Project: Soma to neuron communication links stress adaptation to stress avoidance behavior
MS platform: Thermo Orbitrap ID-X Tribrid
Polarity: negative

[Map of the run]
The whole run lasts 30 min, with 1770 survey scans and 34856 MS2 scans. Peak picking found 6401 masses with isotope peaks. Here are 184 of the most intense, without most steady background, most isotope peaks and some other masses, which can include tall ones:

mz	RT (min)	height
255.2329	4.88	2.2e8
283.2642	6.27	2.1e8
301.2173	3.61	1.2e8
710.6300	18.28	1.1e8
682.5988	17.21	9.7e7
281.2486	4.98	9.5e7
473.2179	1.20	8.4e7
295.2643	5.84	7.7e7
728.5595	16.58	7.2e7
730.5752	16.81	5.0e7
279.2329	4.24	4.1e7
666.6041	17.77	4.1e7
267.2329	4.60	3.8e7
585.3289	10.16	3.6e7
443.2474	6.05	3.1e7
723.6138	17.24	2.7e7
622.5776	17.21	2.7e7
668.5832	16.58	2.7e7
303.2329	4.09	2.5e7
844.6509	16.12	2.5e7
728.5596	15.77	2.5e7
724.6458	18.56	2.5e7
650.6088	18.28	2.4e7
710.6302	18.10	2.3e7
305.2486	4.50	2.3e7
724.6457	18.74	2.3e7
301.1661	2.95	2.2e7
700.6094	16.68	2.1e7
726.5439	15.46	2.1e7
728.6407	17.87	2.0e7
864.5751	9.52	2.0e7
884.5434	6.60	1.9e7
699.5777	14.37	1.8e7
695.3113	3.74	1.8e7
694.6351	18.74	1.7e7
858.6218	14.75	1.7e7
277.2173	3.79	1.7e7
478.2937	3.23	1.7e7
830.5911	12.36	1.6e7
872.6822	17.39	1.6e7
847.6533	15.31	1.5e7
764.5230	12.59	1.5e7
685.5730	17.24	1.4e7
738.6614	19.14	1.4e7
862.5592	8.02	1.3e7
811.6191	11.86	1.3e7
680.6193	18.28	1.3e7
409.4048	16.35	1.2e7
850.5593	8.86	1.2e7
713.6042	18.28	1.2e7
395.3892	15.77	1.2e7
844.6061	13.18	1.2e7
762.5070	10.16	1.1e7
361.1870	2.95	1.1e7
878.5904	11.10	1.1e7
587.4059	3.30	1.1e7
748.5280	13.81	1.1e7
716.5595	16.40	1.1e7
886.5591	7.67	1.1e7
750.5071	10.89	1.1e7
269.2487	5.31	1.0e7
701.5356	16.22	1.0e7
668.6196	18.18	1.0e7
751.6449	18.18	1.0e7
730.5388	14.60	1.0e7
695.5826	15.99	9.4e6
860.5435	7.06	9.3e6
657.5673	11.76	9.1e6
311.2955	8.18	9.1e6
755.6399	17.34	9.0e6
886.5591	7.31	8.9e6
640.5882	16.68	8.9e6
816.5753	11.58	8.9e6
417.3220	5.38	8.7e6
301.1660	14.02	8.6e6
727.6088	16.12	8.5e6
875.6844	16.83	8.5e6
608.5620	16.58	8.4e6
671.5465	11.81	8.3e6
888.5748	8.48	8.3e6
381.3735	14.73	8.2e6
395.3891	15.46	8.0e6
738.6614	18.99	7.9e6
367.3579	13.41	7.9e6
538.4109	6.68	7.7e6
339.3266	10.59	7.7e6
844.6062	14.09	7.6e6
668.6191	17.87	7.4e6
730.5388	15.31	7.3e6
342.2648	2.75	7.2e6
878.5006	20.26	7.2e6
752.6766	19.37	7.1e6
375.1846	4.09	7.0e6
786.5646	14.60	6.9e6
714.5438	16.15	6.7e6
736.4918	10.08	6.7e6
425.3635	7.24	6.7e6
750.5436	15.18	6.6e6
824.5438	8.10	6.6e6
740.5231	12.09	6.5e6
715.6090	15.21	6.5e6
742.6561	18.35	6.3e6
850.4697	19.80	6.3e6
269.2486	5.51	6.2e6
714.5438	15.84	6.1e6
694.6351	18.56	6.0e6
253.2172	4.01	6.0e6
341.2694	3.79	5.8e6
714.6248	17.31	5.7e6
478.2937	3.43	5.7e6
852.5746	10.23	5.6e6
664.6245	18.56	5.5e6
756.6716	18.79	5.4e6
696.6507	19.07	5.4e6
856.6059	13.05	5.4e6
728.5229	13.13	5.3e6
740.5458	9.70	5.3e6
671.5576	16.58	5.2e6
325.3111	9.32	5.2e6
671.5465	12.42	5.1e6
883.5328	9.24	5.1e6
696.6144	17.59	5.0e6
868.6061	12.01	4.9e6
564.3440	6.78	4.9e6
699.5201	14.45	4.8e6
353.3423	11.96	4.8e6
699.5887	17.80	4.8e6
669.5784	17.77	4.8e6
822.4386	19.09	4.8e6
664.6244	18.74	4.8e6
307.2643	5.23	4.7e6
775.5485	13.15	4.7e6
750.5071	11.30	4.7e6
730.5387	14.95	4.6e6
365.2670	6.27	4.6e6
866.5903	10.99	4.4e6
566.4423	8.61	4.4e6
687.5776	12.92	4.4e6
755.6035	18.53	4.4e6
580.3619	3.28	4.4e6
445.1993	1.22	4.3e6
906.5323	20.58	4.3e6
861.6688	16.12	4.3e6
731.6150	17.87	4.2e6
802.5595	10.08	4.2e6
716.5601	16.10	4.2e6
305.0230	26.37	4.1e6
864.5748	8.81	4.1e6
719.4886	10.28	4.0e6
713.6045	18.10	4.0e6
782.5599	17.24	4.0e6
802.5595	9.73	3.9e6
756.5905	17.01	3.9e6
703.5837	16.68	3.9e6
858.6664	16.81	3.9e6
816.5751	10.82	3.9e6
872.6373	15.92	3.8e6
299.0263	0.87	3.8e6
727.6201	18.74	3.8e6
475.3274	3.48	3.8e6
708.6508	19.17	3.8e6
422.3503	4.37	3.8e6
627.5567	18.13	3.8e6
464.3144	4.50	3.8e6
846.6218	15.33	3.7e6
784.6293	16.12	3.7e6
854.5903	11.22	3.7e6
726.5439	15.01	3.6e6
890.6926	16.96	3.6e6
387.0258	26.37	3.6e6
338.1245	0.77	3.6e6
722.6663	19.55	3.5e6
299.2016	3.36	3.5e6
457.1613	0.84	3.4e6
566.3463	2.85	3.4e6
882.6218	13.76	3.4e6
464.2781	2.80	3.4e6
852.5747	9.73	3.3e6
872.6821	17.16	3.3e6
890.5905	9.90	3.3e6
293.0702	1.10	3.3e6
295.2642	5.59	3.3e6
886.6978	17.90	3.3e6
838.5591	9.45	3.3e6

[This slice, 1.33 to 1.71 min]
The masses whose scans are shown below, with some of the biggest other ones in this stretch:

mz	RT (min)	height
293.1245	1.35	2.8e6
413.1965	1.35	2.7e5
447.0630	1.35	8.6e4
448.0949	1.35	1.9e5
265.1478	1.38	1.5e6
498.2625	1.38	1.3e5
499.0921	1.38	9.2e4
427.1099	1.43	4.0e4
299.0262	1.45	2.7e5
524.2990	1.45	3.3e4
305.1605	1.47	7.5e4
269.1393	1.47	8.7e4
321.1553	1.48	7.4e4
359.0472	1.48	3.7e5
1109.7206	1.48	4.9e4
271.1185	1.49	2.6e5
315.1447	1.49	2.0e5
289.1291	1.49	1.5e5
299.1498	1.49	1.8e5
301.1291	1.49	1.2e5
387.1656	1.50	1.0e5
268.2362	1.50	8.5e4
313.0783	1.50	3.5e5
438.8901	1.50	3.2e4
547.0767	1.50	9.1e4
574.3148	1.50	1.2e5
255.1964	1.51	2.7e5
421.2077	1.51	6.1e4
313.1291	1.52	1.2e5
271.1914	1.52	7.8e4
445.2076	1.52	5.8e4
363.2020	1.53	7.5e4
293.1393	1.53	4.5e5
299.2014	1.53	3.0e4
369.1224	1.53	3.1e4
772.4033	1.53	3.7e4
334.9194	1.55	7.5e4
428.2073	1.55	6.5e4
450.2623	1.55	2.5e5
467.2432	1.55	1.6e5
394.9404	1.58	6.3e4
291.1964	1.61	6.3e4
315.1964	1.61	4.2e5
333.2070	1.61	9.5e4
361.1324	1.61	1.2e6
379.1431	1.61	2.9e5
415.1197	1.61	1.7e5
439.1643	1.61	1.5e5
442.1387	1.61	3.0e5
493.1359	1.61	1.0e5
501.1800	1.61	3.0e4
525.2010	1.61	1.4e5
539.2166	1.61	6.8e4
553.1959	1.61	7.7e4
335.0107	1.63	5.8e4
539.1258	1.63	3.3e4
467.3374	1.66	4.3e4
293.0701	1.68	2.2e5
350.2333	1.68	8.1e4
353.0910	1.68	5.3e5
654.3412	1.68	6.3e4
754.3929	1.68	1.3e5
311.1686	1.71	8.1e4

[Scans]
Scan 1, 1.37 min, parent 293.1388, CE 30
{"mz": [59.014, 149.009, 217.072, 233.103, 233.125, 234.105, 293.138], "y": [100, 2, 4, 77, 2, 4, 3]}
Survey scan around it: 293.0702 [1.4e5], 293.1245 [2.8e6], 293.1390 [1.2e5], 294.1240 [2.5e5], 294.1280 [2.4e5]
Tentative composition C16H21O5-. The spectrum may be mixed.
Assigned peaks: m/z 293.138 C16H21O5- precursor; m/z 59.014 C2H3O2-

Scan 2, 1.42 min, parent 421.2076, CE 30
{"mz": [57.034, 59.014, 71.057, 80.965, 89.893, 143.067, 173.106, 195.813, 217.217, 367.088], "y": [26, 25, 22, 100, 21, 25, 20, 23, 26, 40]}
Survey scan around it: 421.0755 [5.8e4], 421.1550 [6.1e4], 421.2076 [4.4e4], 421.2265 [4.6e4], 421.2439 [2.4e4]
Tentative composition C19H33O10-. A better scan would help confirm this. Some main peaks are unassigned, so the spectrum may be mixed. The spectrum may be mixed.

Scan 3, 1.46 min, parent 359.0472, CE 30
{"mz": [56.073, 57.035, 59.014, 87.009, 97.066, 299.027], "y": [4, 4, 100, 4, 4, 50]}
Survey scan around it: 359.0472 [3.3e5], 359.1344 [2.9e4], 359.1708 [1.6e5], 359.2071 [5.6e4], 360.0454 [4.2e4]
Mass differences fit C2H4O2 to 299.027. Candidate ion formulas, none certain: C22H12ClO3- 0.26.

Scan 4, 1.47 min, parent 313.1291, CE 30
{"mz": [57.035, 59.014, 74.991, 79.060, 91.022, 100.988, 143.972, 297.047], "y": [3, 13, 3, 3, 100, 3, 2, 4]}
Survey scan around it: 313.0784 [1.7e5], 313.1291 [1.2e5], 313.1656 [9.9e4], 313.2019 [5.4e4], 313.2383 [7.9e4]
Composition C15H21O7-; not identified further. This ion alone may not settle the call. Some main peaks are unassigned, so the spectrum may be mixed. The spectrum may be mixed.

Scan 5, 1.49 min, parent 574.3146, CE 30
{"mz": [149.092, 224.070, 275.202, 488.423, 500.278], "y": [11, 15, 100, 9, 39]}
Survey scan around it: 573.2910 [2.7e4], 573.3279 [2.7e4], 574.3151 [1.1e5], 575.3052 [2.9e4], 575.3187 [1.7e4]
A weak lead: LPC 18:4, C26H46NO7P, [M+CH3COO]-.
Assigned peaks: m/z 500.278 C25H43NO7P- (C3H6O2 lost); m/z 275.202 C18H27O2-; m/z 224.070 C7H15NO5P-

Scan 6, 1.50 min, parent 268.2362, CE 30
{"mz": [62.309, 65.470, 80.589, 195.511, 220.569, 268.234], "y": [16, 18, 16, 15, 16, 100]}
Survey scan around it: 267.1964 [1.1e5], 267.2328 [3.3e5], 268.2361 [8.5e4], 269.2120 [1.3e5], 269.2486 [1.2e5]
Composition C17H31O2-; not identified further. The selected precursor is its M+1 isotope peak.

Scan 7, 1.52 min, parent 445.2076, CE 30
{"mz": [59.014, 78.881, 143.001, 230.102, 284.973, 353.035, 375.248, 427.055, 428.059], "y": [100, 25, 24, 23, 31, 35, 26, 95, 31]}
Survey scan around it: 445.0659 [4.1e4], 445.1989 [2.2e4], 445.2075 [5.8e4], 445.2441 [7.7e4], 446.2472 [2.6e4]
Reads as metal adduct ion. The spectrum may be mixed.

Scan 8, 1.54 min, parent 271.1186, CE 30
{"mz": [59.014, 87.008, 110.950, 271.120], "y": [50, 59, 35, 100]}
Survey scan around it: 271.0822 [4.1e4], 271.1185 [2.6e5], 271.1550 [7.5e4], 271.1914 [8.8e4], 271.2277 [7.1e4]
Tentative composition C13H19O6-. The spectrum may be mixed.
Assigned peaks: m/z 271.120 C13H19O6- precursor; m/z 87.008 C3H3O3-; m/z 59.014 C2H3O2-

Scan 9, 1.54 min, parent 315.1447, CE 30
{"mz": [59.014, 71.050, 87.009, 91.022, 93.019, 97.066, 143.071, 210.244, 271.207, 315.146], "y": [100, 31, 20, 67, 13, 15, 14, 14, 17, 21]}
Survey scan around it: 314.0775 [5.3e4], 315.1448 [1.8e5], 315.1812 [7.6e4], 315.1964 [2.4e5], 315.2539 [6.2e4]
Tentative composition C15H23O7-. A better scan would help confirm this. The spectrum may be mixed.
Assigned peaks: m/z 315.146 C15H23O7- precursor; m/z 143.071 C7H11O3-; m/z 97.066 C6H9O-; m/z 93.019 C2H5O4-; m/z 87.009 C3H3O3-; m/z 71.050 C4H7O-; m/z 59.014 C2H3O2-

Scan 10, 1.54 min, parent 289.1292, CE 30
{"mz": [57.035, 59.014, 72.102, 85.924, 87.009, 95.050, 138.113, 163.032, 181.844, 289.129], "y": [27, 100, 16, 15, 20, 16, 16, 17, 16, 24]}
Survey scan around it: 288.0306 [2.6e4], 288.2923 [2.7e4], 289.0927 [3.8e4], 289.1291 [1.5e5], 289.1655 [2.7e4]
Tentative composition C13H21O7-.
Assigned peaks: m/z 289.129 C13H21O7- precursor; m/z 95.050 C6H7O-; m/z 87.009 C3H3O3-; m/z 59.014 C2H3O2-; m/z 57.035 C3H5O-

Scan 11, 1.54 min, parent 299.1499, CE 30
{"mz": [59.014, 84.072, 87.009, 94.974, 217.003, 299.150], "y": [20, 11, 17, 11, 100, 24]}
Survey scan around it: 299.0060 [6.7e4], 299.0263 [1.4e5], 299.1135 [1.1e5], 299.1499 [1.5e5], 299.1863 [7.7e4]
Composition C15H23O6-; not identified further. This ion alone may not settle the call. The spectrum may be mixed.

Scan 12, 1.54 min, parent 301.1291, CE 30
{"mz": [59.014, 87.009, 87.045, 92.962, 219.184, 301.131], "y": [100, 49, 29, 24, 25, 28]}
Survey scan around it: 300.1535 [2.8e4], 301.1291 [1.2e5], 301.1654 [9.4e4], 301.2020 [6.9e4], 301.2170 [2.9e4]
Tentative composition C14H21O7-. The spectrum may be mixed.
Assigned peaks: m/z 301.131 C14H21O7- precursor; m/z 87.045 C4H7O2-; m/z 87.009 C3H3O3-; m/z 59.014 C2H3O2-

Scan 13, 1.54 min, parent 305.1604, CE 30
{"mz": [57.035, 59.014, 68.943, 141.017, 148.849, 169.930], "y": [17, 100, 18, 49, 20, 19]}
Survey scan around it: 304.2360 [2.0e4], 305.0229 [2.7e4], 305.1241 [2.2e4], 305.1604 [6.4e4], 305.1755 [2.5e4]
Composition C14H25O7-; not identified further. This ion alone may not settle the call.
Assigned peaks: m/z 59.014 C2H3O2-; m/z 57.035 C3H5O-

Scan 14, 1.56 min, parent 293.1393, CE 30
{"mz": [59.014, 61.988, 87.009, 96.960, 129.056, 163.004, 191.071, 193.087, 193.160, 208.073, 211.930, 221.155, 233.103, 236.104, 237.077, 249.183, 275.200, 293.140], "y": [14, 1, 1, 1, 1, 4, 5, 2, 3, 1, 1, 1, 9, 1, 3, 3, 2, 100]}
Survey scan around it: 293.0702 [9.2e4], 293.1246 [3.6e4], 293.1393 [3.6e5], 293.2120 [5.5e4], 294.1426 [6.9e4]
Likely formula C16H22O5 ([M-H]-, ion C16H21O5-).
Assigned peaks: m/z 293.140 C16H21O5- precursor; m/z 237.077 C12H13O5- (C4H8 lost); m/z 221.155 C14H21O2- (C2O3 lost); m/z 193.160 C13H21O- (C3O4 lost); m/z 193.087 C11H13O3-; m/z 191.071 C11H11O3-; m/z 129.056 C6H9O3-; m/z 87.009 C3H3O3-; m/z 59.014 C2H3O2-

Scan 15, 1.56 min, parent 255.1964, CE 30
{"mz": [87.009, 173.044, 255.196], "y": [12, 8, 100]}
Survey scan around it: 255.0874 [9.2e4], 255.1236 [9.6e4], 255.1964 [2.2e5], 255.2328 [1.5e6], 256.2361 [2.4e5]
Tentative composition C15H27O3-. The spectrum may be mixed.
Assigned peaks: m/z 255.196 C15H27O3- precursor; m/z 87.009 C3H3O3-

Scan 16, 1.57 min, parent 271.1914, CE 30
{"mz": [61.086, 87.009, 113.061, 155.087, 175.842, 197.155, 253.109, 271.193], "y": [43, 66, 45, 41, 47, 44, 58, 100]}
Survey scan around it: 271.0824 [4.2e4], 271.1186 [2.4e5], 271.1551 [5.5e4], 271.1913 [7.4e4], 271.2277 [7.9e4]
Tentative composition C15H27O4-. The spectrum may be mixed.
Assigned peaks: m/z 271.193 C15H27O4- precursor; m/z 197.155 C12H21O2- (C3H6O2 lost); m/z 155.087 C12H11-; m/z 113.061 C6H9O2-; m/z 87.009 C3H3O3-

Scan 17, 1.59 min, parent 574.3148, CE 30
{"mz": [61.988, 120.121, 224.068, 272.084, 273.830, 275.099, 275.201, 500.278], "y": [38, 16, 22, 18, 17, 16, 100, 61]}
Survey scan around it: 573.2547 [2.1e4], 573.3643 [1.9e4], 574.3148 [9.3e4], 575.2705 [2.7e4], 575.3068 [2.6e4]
Tentative composition C28H49NO9P-.
Assigned peaks: m/z 500.278 C25H43NO7P- (C3H6O2 lost); m/z 275.201 C18H27O2-; m/z 224.068 C7H15NO5P-

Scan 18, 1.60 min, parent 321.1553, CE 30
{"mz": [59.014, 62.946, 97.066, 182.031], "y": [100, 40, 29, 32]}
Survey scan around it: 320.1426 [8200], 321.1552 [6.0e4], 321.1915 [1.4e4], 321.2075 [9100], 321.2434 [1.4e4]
Tentative composition C14H25O8-.
Assigned peaks: m/z 97.066 C6H9O-; m/z 59.014 C2H3O2-

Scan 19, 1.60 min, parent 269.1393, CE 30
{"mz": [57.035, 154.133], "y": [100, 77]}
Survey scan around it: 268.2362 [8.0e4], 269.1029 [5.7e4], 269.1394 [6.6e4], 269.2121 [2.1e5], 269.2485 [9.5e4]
Tentative composition C14H21O5-. This ion alone may not settle the call. The spectrum may be mixed.
Assigned peaks: m/z 57.035 C3H5O-

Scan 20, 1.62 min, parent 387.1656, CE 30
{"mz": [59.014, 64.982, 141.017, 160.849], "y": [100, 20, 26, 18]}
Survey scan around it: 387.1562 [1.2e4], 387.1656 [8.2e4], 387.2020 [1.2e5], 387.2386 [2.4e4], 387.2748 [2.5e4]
Tentative composition C18H27O9-. The spectrum may be mixed.
Assigned peaks: m/z 59.014 C2H3O2-

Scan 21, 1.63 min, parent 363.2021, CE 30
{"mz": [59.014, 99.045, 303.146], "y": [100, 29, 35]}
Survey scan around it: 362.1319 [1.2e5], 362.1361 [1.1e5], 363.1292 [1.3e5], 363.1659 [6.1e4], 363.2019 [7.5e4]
Composition C17H31O8-; not identified further.
Assigned peaks: m/z 99.045 C5H7O2-; m/z 59.014 C2H3O2-

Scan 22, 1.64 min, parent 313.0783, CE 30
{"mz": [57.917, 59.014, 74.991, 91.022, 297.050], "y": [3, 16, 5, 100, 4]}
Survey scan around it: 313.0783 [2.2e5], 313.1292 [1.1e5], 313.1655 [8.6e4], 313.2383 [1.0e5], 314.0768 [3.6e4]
Candidate ion formulas, none certain: C11H21O6S2- 0.88. If right, neutral C11H22O6S2, [M-H]-. Assuming C11H21O6S2-: assigned ions: 91.022 C3H7OS-, 74.991 C2H3OS-, 59.014 C2H3O2-. The spectrum may be mixed.

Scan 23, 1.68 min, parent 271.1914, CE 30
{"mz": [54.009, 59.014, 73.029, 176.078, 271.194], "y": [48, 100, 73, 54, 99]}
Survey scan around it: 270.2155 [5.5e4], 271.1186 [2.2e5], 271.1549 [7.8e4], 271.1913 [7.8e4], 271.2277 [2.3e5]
Composition C15H27O4-; not identified further.
Assigned peaks: m/z 271.194 C15H27O4- precursor; m/z 73.029 C3H5O2-; m/z 59.014 C2H3O2-

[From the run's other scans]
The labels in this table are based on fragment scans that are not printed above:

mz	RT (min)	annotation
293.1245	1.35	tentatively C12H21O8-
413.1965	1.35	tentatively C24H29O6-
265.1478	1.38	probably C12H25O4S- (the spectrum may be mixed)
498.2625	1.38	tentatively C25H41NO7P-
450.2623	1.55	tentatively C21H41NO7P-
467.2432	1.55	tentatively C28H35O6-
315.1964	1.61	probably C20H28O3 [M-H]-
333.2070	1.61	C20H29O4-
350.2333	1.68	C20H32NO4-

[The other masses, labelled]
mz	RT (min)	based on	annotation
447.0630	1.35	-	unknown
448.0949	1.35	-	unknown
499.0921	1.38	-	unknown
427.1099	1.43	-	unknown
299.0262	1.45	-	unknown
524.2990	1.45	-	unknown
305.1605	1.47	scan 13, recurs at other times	probably C14H25O7- (perhaps background, or a peak's tail)
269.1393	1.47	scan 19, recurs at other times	tentatively C14H21O5- (the spectrum may be mixed) (perhaps background, or a peak's tail)
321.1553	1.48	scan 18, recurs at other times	tentatively C14H25O8- (perhaps background, or a peak's tail)
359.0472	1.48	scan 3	unknown
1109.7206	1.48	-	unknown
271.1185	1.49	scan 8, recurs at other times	tentatively C13H19O6- (the spectrum may be mixed) (perhaps background, or a peak's tail)
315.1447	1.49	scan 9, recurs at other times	tentatively C15H23O7- (the spectrum may be mixed) (perhaps background, or a peak's tail)
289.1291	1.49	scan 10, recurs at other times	tentatively C13H21O7- (perhaps background, or a peak's tail)
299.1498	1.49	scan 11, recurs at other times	probably C15H23O6- (the spectrum may be mixed) (perhaps background, or a peak's tail)
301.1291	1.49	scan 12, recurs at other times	tentatively C14H21O7- (the spectrum may be mixed) (perhaps background, or a peak's tail)
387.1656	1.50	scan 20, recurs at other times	tentatively C18H27O9- (the spectrum may be mixed) (perhaps background, or a peak's tail)
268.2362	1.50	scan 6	perhaps an isotope peak of C17H31O2-
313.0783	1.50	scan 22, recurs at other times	unknown (perhaps background, or a peak's tail)
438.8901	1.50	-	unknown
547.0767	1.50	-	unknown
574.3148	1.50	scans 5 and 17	tentatively LPC 18:4, C26H46NO7P [M+CH3COO]-
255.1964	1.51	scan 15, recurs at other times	tentatively C15H27O3- (the spectrum may be mixed) (perhaps background, or a peak's tail)
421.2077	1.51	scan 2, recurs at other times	tentatively C19H33O10- (the spectrum may be mixed) (perhaps background, or a peak's tail)
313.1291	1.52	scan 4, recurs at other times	probably C15H21O7- (the spectrum may be mixed) (perhaps background, or a peak's tail)
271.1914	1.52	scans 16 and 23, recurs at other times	tentatively C15H27O4- (the spectrum may be mixed) (perhaps background, or a peak's tail)
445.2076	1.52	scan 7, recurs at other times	probably a metal adduct ion (perhaps background, or a peak's tail)
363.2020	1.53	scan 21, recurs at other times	C17H31O8- (perhaps background, or a peak's tail)
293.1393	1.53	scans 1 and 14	probably C16H22O5 [M-H]-
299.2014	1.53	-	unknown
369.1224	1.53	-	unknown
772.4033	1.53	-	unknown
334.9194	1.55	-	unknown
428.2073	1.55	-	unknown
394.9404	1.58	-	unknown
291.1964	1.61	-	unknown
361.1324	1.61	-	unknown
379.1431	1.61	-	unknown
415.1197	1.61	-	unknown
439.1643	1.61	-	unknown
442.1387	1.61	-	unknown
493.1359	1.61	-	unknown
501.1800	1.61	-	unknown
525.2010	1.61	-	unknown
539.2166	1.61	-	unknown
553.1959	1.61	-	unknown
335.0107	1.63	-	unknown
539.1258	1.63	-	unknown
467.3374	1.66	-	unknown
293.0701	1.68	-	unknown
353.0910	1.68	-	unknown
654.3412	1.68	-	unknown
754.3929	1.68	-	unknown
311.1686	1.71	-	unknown